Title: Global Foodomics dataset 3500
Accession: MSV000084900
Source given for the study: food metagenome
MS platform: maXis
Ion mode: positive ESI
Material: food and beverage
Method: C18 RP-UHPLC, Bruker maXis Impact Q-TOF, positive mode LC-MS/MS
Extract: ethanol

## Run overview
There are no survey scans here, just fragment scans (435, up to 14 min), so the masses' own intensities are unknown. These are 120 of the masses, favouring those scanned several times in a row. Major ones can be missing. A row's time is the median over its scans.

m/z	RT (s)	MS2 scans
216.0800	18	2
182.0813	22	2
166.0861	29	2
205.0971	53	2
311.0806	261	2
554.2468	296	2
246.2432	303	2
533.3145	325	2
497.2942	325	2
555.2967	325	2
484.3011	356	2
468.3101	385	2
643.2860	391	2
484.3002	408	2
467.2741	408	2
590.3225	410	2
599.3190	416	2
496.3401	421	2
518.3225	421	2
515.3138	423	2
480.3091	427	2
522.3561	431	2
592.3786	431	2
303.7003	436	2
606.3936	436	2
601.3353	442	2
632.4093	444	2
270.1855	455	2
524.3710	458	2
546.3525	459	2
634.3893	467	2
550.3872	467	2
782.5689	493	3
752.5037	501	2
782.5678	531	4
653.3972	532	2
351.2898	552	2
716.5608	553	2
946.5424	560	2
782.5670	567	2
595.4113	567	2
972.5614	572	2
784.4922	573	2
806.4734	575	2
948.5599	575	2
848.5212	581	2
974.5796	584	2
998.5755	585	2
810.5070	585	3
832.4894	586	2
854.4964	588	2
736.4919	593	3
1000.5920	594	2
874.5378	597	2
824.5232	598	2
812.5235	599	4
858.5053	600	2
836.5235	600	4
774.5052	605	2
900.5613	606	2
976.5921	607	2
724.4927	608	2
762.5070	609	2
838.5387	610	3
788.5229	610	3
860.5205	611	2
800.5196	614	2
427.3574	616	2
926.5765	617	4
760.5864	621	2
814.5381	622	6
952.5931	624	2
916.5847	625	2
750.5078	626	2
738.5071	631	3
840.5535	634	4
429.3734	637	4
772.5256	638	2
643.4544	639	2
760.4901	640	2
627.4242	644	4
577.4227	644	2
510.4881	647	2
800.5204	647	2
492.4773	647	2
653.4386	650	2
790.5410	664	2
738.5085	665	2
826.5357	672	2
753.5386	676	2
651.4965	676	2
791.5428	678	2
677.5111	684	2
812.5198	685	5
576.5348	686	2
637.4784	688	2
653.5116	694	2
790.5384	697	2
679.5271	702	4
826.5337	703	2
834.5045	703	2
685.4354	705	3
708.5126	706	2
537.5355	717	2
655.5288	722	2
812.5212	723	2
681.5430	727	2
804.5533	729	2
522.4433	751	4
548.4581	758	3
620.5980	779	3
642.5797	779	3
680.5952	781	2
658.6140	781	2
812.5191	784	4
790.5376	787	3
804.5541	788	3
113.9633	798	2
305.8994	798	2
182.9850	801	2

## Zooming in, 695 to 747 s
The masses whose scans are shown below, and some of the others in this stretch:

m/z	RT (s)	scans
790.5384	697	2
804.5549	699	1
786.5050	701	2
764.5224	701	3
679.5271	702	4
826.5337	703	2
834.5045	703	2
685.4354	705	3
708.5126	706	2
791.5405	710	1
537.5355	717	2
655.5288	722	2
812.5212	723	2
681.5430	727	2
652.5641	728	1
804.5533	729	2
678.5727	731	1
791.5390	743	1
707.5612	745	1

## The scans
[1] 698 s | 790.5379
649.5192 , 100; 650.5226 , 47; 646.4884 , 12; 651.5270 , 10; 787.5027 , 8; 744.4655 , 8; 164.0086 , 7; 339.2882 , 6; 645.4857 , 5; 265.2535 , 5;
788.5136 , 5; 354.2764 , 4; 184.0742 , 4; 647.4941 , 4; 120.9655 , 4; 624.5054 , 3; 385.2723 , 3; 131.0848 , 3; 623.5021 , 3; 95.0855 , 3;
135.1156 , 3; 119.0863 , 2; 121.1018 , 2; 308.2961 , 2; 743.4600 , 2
Level 3: PE 40:7 | C45H76NO8P | [M+H]+.
Assigned peaks: 339.2882 C21H39O3+ | 354.2764 C17H41NO4P+ | 649.5192 C43H69O4+

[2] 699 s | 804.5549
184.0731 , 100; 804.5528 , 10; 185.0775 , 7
Fragments are those of a phosphatidylcholine. Mass fits PC 38:7, C46H78NO8P, as [M+H]+. Only the total of carbons and double bonds is known.

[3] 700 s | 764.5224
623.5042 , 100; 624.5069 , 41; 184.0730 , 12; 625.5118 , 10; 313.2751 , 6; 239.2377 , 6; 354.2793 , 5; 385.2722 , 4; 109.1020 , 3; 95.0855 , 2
The ion is C43H75NO8P+. Estimated probability 0.99.
Assigned peaks: 354.2793 C24H36NO+ | 623.5042 C41H67O4+

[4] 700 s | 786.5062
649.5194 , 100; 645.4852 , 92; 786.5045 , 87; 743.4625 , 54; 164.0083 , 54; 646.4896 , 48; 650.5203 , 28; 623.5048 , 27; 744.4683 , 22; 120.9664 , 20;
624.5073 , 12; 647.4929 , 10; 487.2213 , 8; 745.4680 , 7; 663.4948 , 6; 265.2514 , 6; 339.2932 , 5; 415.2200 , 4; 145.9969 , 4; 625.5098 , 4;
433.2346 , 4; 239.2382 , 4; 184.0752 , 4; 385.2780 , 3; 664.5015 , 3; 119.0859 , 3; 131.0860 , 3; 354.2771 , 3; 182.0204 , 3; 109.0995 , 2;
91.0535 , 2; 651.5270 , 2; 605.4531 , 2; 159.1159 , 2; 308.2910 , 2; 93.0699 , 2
Tentative composition C43H74NNaO8P+. Estimated probability 0.74.
Assigned peaks: 145.9969 C2H6NNaO3P+ | 164.0083 C2H8NNaO4P+ | 265.2514 C18H33O+ | 415.2200 C19H37NaO6P+ | 487.2213 C25H37NaO6P+ | 623.5048 C41H67O4+ | 649.5194 C39H72NO4P+• | 743.4625 C41H69NaO8P+ (loss of C2H5N) | 786.5045 C43H74NNaO8P+ (precursor)

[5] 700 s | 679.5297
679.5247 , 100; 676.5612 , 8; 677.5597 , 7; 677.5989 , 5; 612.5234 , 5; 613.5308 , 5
Likely inorganic or metal-containing ion. Estimated probability 0.65.

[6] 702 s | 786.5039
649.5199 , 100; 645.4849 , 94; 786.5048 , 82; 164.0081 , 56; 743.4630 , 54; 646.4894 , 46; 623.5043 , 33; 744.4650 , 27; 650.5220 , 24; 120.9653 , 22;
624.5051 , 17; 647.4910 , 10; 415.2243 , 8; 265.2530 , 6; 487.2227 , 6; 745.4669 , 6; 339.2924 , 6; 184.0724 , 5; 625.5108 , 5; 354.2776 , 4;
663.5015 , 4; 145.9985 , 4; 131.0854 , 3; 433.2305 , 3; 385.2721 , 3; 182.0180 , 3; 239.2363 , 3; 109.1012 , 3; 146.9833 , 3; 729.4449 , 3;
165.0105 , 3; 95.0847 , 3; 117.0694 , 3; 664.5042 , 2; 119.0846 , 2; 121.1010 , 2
Tentative composition C43H74NNaO8P+. Estimated probability 0.74. Class: Glycerophospholipids.
Assigned peaks: 145.9985 C2H6NNaO3P+ | 164.0081 C2H8NNaO4P+ | 265.2530 C18H33O+ | 487.2227 C25H37NaO6P+ | 623.5043 C41H67O4+ | 624.5051 C39H69NaO4+• | 649.5199 C39H72NO4P+• | 743.4630 C41H69NaO8P+ (loss of C2H5N) | 786.5048 C43H74NNaO8P+ (precursor)

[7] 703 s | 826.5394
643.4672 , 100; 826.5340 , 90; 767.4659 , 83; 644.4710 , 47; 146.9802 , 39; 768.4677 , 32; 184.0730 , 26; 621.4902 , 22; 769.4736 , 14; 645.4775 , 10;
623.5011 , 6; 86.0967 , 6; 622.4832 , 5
Appears at about the same time as scan 2, and together they fit one molecule, C46H78NO8P, as [M+H]+ there and [M+Na]+ here. So this ion is probably C46H78NNaO8P+.
Assigned peaks: 86.0967 C5H12N+ | 622.4832 C40H64NO4+ | 826.5340 C46H78NNaO8P+ (precursor)

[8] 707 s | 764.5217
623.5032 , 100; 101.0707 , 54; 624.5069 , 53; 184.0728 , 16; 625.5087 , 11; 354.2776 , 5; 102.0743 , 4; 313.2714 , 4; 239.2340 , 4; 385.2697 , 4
The ion is C43H75NO8P+.

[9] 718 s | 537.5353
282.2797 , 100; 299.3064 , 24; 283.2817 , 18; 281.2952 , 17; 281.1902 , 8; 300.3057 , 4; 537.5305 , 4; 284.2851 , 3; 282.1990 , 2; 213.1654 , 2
[M+H]+ of C34H68N2O2; a weak lead is N-[2-(hexadecanoylamino)ethyl]hexadecanamide, CCCCCCCCCCCCCCCC(=O)NCCNC(=O)CCCCCCCCCCCCCCC or something close to it. Estimated probability 0.68.
Assigned peaks: 281.2952 C18H37N2+ | 282.2797 C18H36NO+ | 299.3064 C18H39N2O+ | 537.5305 C34H69N2O2+ (precursor)

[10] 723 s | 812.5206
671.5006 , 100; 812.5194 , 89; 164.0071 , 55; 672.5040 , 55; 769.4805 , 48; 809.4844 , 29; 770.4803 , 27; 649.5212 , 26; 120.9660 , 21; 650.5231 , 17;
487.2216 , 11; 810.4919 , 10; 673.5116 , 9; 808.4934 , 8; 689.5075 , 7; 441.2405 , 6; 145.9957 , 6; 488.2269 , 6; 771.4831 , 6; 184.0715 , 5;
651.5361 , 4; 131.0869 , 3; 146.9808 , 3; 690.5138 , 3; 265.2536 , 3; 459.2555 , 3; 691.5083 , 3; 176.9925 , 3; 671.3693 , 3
Likely formula C45H76NO8P ([M+Na]+, ion C45H76NNaO8P+).

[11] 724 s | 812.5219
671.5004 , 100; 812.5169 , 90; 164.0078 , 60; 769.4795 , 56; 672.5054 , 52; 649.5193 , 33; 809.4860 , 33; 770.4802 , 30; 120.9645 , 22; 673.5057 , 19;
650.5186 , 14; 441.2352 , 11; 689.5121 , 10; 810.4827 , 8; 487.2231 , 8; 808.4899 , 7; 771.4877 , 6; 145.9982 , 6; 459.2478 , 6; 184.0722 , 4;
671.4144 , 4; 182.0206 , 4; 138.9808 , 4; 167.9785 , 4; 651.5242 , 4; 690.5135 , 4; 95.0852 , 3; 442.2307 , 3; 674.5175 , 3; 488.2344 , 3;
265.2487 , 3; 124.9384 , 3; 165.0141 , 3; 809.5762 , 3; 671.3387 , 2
Likely formula C45H76NO8P ([M+Na]+, ion C45H76NNaO8P+). Estimated probability 0.94. Class: Glycerophospholipids.
Assigned peaks: 145.9982 C2H6NNaO3P+ | 164.0078 C2H8NNaO4P+ | 649.5193 C43H69O4+ | 769.4795 C43H71NaO8P+ (loss of C2H5N) | 812.5169 C45H76NNaO8P+ (precursor)

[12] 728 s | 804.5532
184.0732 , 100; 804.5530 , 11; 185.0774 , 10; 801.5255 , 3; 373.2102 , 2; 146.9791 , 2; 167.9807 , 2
Lipid PC 38:7 (C46H78NO8P, [M+H]+); chains and positions are not fixed. Estimated probability 0.98.

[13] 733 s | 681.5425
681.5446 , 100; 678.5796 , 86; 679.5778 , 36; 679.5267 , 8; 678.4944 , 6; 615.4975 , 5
Tentative composition C48H73S+. Much of the strong signal is not assigned to this ion.

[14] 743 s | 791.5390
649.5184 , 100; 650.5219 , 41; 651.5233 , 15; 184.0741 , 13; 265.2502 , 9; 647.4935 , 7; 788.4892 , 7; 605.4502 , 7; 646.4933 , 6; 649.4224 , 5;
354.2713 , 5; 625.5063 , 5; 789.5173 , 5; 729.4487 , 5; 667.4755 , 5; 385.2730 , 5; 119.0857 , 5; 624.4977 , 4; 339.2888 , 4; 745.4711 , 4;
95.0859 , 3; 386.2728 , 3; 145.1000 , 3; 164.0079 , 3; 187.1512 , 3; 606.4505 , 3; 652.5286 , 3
Tentative composition C45H77NO8P+. The selected precursor is its M+1 isotope peak. Estimated probability 0.57.

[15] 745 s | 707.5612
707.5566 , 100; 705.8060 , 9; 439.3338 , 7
Tentative composition C41H78NaO7+. The selected precursor is its M+2 isotope peak.

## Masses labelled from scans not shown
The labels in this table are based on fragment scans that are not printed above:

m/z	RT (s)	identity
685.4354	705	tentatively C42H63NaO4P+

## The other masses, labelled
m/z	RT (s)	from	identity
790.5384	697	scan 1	PE 40:7, C45H76NO8P [M+H]+
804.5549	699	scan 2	PC 38:7, C46H78NO8P [M+H]+
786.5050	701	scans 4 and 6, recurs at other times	tentatively C43H74NNaO8P+ (perhaps background, or a peak's tail)
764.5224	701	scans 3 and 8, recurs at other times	C43H75NO8P+ (perhaps background, or a peak's tail)
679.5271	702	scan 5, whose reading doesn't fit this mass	unknown
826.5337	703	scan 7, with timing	probably [M+Na]+ of the molecule that gives 804.5549 (PC 38:7)
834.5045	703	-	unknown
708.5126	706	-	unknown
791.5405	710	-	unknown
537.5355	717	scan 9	tentatively N-[2-(hexadecanoylamino)ethyl]hexadecanamide or an isomer, C34H68N2O2 [M+H]+, usually a lab contaminant
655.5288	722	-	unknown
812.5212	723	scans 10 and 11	probably C45H76NO8P [M+Na]+
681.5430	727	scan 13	tentatively C48H73S+ (the spectrum may be mixed)
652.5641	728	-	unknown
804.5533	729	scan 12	PC 38:7, C46H78NO8P [M+H]+
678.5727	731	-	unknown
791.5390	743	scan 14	perhaps an isotope peak of C45H77NO8P+
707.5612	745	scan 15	perhaps an isotope peak of C41H78NaO7+

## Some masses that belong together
- At 699 s, 2 masses probably come from one molecule, PC 38:7 (C46H78NO8P): 804.5549 [M+H]+ and 826.5337 [M+Na]+.